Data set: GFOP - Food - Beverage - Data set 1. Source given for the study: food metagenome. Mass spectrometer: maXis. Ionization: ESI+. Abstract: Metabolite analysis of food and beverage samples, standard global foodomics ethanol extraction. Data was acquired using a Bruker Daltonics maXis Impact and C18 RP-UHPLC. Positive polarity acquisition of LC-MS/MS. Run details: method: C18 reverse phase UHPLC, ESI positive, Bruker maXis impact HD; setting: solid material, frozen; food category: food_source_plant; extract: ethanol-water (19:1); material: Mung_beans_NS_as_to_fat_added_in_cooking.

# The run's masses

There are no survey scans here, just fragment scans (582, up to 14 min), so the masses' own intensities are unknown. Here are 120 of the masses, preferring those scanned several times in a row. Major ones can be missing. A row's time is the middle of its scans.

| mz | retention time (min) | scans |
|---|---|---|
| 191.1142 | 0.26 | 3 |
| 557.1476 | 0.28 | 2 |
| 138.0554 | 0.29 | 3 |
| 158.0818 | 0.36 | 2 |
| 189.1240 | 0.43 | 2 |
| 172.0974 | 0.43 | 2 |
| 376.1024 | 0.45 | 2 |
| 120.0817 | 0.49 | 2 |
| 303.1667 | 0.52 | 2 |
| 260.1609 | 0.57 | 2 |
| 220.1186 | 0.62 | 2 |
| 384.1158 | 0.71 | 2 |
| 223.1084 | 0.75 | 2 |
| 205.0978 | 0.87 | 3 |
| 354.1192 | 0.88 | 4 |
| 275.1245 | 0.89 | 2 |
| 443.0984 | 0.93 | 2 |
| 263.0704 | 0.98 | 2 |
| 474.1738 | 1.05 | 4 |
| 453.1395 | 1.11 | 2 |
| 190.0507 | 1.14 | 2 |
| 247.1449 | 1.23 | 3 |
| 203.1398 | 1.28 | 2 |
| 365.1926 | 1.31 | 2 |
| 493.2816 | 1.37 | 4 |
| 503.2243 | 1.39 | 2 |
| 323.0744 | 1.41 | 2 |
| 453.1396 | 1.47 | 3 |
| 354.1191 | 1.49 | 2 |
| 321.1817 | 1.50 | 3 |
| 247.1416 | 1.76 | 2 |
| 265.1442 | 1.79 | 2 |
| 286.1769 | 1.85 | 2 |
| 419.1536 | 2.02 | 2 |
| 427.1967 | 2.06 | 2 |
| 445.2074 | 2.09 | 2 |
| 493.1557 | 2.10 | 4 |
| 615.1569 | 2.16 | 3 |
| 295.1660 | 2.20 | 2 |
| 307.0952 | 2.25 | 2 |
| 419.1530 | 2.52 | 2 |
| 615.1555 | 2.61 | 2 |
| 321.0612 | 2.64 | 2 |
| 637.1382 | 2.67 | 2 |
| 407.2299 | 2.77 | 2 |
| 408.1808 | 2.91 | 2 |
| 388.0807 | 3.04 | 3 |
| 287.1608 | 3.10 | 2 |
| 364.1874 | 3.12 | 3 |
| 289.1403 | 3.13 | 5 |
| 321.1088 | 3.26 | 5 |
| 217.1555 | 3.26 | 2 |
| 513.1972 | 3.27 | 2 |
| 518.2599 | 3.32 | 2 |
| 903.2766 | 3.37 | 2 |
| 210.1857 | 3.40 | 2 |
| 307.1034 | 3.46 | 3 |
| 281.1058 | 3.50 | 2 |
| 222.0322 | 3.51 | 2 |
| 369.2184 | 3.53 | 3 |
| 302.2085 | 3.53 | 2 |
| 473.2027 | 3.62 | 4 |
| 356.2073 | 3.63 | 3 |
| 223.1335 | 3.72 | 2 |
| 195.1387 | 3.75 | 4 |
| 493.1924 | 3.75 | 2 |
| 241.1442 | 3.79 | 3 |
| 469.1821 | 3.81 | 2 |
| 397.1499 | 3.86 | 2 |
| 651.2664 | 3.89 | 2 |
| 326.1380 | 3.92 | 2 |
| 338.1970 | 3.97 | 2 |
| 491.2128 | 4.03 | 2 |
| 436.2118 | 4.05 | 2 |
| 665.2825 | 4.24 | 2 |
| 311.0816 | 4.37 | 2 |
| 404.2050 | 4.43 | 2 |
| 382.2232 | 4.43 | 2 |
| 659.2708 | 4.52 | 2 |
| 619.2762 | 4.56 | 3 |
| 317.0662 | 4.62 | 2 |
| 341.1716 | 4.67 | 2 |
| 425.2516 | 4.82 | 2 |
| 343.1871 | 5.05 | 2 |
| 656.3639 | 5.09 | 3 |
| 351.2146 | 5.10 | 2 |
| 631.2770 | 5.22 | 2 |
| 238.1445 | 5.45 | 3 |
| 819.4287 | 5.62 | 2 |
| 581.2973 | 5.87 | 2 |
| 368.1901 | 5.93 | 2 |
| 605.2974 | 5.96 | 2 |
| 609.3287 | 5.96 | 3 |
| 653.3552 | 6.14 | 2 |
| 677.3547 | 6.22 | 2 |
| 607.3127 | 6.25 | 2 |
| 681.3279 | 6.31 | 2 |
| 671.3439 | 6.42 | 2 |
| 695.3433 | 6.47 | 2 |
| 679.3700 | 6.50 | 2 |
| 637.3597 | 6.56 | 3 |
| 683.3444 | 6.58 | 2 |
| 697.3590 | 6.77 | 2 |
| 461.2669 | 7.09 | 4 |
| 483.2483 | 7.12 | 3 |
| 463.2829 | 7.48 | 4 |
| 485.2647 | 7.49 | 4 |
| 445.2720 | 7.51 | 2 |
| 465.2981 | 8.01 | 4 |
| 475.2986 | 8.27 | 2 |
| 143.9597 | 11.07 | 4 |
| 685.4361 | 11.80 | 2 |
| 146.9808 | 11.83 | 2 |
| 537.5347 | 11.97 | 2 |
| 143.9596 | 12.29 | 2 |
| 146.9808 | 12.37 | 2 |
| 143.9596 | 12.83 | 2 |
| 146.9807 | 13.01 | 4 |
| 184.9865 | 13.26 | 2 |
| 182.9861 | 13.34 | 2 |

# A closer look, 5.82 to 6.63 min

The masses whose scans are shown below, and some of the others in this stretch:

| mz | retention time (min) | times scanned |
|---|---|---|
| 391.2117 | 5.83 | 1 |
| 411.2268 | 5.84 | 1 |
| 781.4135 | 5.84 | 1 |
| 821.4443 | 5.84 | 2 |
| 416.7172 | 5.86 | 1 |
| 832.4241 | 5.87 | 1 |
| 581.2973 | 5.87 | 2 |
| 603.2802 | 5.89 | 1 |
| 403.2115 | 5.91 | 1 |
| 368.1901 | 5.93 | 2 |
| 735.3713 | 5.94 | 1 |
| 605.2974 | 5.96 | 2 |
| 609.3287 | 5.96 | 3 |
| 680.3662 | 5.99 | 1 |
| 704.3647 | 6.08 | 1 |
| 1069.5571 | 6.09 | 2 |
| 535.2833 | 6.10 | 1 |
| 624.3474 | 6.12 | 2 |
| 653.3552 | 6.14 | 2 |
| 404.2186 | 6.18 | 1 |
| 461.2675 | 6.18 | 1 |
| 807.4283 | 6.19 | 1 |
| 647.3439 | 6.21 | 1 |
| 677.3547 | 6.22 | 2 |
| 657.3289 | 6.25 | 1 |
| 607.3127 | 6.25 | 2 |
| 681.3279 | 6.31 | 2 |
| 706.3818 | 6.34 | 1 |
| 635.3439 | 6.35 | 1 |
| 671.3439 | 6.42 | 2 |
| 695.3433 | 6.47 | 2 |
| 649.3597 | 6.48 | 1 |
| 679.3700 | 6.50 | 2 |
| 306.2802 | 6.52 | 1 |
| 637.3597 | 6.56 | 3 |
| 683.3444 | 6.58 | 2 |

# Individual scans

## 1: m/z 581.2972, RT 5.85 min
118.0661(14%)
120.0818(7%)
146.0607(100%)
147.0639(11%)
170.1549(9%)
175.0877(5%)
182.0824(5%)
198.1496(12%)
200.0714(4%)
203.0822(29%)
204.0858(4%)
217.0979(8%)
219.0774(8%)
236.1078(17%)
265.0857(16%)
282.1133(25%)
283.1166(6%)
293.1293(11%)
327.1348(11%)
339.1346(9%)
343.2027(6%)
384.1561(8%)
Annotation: Peaks explained: 282.1133 C17H16NO3+, 236.1078 C16H14NO+, 203.0822 C11H11N2O2+, 198.1496 C11H20NO2+, 146.0607 C9H8NO+, 118.0661 C8H8N+. Ion formula probably C31H41N4O7+. Confidence 0.74.

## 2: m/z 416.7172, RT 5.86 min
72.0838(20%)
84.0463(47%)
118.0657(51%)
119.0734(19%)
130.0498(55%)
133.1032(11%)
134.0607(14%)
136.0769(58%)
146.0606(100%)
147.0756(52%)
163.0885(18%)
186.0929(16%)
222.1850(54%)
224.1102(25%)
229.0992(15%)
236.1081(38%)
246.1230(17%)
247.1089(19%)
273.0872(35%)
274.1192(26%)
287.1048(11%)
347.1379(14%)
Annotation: Low-mass fragments fit 136.0769 C8H10NO+, 130.0498 C5H8NO3+, 118.0657 C8H8N+. Commonly read as 136.0769 (tyrosine immonium), though other structures fit.

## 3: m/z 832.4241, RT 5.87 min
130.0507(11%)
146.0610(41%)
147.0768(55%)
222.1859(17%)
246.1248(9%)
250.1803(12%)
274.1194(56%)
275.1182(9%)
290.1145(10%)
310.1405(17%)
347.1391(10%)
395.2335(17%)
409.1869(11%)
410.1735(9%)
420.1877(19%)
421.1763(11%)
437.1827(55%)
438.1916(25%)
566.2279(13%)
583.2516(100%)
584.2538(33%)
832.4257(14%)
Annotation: Low-mass fragments fit 147.0768 C5H11N2O3+, 130.0507 C5H8NO3+.

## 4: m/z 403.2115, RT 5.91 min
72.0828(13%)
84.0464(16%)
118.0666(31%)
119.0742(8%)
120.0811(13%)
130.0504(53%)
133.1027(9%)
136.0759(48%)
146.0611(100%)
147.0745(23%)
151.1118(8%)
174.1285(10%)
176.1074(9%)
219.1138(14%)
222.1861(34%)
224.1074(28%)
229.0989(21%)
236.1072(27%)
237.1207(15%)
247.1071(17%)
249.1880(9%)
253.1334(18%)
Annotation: Low-mass fragments fit 174.1285 C12H16N+, 133.1027 C10H13+, 130.0504 C5H8NO3+, 120.0811 C8H10N+, 118.0666 C8H8N+.

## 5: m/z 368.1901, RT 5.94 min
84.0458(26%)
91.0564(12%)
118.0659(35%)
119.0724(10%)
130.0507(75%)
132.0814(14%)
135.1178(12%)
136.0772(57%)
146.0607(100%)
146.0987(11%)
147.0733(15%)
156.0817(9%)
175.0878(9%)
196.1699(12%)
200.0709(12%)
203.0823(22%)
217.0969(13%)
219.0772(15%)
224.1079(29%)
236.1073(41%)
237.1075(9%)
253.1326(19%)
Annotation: Low-mass fragments fit 136.0772 C8H10NO+, 135.1178 C10H15+, 132.0814 C9H10N+, 130.0507 C5H8NO3+, 118.0659 C8H8N+. Commonly read as 136.0772 (tyrosine immonium), though other structures fit.

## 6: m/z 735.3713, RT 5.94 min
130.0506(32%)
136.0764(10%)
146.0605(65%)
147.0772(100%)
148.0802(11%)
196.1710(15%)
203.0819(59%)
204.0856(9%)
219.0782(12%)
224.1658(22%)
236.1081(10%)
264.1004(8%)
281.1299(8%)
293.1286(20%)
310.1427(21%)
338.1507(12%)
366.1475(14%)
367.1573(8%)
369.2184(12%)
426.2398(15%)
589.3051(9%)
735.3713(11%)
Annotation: Low-mass fragments fit 147.0772 C5H11N2O3+, 130.0506 C5H8NO3+.

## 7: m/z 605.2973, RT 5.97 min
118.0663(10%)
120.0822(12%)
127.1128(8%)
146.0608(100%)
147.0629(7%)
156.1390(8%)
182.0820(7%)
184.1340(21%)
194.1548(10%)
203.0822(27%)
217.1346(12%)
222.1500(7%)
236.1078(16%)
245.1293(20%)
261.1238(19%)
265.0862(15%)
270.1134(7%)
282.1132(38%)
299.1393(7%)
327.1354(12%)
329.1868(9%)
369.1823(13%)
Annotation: Low-mass fragments fit 127.1128 C8H15O+, 120.0822 C8H10N+, 118.0663 C8H8N+.

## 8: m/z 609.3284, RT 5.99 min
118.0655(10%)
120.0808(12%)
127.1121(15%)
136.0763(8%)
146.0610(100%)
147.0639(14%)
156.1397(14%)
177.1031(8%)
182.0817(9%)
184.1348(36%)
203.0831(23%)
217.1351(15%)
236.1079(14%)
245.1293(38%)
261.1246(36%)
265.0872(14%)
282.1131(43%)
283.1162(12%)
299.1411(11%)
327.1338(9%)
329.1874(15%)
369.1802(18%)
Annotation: Fragments: 282.1131 C17H16NO3+, 245.1293 C14H17N2O2+, 146.0610 C9H8NO+. Ion formula probably C33H45N4O7+. Confidence 0.54.

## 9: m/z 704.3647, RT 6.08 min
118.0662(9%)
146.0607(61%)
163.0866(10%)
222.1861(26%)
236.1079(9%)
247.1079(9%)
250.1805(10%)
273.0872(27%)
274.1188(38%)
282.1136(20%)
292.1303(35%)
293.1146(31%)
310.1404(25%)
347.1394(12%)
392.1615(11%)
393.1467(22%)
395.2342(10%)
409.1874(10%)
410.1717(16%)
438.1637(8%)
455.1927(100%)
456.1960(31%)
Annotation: Peaks explained: 274.1188 C14H16N3O3+, 273.0872 C14H13N2O4+, 222.1861 C14H24NO+, 146.0607 C9H8NO+. Likely formula C33H46N6O10 ([M+NH4]+, ion C33H50N7O10+). Confidence 0.75.
Structure candidates for C33H46N6O10 [M+NH4]+, most likely first:
  48% DSLET, CC(C)CC(NC(=O)C(Cc1ccccc1)NC(=O)CNC(=O)C(CO)NC(=O)C(N)Cc1ccc(O)cc1)C(=O)NC(C(=O)O)C(C)O
  52% none of these

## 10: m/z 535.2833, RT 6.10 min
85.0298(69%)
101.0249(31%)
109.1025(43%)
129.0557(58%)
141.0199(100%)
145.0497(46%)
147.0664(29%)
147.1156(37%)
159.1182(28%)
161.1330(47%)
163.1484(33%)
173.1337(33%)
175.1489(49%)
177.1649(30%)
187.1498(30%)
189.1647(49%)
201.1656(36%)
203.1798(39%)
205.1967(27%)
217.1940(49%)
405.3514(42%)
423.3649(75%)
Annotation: Low-mass fragments fit 173.1337 C13H17+, 163.1484 C12H19+, 161.1330 C12H17+, 129.0557 C6H9O3+, 109.1025 C8H13+.

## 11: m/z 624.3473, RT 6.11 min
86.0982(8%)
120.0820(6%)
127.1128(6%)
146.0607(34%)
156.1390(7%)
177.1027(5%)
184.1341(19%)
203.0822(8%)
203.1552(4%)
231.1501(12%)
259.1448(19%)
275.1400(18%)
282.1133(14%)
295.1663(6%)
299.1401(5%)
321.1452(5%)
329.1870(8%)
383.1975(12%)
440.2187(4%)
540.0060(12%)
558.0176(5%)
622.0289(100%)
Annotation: Low-mass fragments fit 127.1128 C8H15O+, 120.0820 C8H10N+.

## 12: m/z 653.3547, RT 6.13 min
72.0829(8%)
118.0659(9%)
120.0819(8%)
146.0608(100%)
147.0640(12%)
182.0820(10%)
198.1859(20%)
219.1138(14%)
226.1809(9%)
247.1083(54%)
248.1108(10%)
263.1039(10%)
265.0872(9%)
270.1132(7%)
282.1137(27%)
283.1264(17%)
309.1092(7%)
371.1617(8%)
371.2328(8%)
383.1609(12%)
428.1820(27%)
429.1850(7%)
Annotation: Low-mass fragments fit 120.0819 C8H10N+, 118.0659 C8H8N+.

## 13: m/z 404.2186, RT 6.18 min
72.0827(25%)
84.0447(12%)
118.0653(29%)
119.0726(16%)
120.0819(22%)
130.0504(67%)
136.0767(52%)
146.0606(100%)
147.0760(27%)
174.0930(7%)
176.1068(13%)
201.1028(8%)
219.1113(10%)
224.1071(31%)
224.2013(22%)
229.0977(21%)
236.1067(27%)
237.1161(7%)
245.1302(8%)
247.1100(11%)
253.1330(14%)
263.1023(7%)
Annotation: Low-mass fragments fit 136.0767 C8H10NO+, 130.0504 C5H8NO3+, 120.0819 C8H10N+, 118.0653 C8H8N+, 84.0447 C4H6NO+. Commonly read as 136.0767 (tyrosine immonium), 120.0819 (phenylalanine immonium), though other structures fit. Formula candidates: C21H30N3O5+ 0.33.

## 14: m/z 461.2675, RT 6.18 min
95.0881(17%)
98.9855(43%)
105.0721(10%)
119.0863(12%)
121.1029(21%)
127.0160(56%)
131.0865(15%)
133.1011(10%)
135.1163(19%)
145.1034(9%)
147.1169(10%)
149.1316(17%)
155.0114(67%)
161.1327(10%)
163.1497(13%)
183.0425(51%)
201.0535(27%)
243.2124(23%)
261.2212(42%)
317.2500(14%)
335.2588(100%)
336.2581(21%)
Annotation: Peaks explained: 335.2588 C21H35O3+, 155.0114 C3H8O5P+. Tentatively CCC=CCC=CCC=CCCCCCCCC(=O)OCC(O)COP(=O)(O)OCC or a related isomer (C23H41O7P, [M+H]+). Confidence 0.52. Class: Glycerophospholipids.
Structure candidates for C23H41O7P [M+H]+, most likely first:
  25% CCC=CCC=CCC=CCCCCCCCC(=O)OCC(O)COP(=O)(O)OCC
  4% CCC=CCC=CCC=CCCCCCCCC(=O)OC(CO)COP(=O)(O)OCC (in silico)
  71% none of these

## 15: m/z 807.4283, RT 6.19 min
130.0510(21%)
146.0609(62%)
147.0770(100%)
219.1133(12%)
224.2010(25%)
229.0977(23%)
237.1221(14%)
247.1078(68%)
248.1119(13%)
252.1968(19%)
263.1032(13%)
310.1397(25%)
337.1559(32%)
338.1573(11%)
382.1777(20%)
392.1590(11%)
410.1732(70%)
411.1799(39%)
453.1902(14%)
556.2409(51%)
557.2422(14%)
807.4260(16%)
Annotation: Low-mass fragments fit 147.0770 C5H11N2O3+, 130.0510 C5H8NO3+.

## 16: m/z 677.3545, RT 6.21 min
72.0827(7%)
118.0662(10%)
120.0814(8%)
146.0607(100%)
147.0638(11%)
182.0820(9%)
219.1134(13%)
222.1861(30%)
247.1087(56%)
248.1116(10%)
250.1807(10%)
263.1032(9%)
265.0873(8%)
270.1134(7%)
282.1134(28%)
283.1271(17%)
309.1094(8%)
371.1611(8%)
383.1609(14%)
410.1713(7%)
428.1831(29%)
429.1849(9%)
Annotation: Low-mass fragments fit 120.0814 C8H10N+, 118.0662 C8H8N+.

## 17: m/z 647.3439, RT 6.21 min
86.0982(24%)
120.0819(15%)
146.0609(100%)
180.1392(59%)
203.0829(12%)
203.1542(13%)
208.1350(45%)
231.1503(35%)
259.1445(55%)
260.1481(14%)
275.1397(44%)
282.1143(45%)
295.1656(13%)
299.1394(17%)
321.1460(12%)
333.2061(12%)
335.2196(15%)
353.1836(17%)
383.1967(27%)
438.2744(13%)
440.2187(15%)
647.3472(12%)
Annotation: Low-mass fragments fit 120.0819 C8H10N+. Commonly read as 120.0819 (phenylalanine immonium), though other structures fit.

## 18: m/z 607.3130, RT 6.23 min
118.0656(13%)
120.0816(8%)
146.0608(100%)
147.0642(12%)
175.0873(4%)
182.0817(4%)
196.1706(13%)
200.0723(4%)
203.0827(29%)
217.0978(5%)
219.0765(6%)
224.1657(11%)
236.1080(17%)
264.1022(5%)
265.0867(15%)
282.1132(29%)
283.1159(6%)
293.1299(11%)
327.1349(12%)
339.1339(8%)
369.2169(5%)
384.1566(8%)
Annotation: Low-mass fragments fit 120.0816 C8H10N+, 118.0656 C8H8N+.

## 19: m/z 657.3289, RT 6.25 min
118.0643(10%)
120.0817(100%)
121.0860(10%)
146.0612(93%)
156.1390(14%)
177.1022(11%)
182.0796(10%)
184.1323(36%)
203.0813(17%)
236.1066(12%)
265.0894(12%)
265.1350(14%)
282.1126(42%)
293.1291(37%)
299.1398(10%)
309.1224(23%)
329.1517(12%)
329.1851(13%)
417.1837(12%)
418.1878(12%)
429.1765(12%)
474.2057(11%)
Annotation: Fragment formulas: 146.0612 C9H8NO+, 120.0817 C8H10N+. Ion formula probably C37H45N4O7+. Confidence 0.57.

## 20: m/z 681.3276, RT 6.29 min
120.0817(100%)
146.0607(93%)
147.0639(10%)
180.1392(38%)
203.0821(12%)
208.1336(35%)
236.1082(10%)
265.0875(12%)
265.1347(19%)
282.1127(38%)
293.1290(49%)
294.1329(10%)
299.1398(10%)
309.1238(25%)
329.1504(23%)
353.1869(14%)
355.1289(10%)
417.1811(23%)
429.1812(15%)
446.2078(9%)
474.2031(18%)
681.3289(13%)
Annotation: Low-mass fragments fit 120.0817 C8H10N+. Commonly read as 120.0817 (phenylalanine immonium), though other structures fit.

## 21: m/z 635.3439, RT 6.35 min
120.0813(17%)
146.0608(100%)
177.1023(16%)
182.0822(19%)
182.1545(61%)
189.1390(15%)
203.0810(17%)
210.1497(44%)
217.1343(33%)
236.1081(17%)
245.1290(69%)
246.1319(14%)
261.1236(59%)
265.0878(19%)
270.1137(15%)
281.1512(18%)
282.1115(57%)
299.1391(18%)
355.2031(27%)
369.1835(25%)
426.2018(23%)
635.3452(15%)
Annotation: Low-mass fragments fit 120.0813 C8H10N+. Commonly read as 120.0813 (phenylalanine immonium), though other structures fit.

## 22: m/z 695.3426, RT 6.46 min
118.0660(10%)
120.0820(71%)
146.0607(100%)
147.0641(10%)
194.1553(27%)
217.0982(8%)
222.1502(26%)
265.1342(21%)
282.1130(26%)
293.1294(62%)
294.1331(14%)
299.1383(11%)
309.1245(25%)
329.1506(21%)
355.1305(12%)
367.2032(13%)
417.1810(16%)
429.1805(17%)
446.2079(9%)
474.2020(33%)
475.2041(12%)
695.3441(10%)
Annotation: Low-mass fragments fit 120.0820 C8H10N+, 118.0660 C8H8N+. Commonly read as 120.0820 (phenylalanine immonium), though other structures fit.

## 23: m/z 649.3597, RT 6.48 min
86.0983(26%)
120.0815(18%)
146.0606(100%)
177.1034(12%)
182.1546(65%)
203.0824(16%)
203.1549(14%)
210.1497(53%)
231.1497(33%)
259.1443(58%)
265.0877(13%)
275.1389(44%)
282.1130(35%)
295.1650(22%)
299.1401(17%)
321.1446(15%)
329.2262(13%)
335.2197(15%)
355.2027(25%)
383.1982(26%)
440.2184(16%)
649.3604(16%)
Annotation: Low-mass fragments fit 120.0815 C8H10N+. Commonly read as 120.0815 (phenylalanine immonium), though other structures fit.

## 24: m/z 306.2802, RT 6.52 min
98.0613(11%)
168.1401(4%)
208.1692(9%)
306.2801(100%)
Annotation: Ion formula probably C20H36NO+.

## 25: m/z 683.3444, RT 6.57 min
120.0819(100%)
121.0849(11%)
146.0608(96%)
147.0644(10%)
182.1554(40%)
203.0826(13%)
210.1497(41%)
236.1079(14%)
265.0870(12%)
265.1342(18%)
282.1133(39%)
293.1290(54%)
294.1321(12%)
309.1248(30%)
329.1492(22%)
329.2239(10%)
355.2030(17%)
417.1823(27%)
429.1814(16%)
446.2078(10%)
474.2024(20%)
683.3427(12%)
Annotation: Low-mass fragments fit 120.0819 C8H10N+. Commonly read as 120.0819 (phenylalanine immonium), though other structures fit.

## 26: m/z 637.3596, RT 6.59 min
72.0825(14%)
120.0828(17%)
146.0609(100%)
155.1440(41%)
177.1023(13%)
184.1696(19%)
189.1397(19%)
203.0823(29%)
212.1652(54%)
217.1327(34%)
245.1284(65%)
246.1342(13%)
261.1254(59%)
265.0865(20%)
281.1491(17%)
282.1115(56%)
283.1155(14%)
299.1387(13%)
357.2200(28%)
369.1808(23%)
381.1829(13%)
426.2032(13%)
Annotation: Low-mass fragments fit 155.1440 C10H19O+.

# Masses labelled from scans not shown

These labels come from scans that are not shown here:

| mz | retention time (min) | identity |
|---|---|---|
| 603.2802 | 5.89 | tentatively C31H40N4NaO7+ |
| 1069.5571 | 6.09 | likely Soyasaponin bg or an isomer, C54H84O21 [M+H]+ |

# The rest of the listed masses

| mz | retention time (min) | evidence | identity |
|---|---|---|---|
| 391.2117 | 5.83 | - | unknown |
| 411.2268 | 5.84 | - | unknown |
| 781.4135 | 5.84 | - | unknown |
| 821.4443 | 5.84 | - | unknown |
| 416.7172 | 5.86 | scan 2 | unknown |
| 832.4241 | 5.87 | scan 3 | unknown |
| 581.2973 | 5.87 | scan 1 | tentatively C31H41N4O7+ |
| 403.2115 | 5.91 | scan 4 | unknown |
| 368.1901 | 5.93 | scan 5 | unknown |
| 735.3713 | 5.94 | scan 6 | unknown |
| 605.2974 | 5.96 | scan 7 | unknown |
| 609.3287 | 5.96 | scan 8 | tentatively C33H45N4O7+ |
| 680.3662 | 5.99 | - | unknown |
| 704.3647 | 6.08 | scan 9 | probably C33H46N6O10 [M+NH4]+ |
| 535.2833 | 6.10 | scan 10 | unknown |
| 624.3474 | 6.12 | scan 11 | unknown |
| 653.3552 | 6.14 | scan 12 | unknown |
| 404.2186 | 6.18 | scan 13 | unknown |
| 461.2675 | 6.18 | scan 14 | tentatively CCC=CCC=CCC=CCCCCCCCC(=O)OCC(O)COP(=O)(O)OCC or an isomer, C23H41O7P [M+H]+ |
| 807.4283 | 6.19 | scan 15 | unknown |
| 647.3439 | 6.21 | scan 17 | unknown |
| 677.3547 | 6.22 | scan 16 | unknown |
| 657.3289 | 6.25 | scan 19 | tentatively C37H45N4O7+ |
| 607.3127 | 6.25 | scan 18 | unknown |
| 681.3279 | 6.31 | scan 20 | unknown |
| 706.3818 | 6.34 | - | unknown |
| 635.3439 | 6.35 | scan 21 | unknown |
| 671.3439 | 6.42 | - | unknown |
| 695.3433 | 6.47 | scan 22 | unknown |
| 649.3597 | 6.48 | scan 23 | unknown |
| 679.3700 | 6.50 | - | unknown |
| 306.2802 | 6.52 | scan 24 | tentatively C20H36NO+ |
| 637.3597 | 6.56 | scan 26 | unknown |
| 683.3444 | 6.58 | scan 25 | unknown |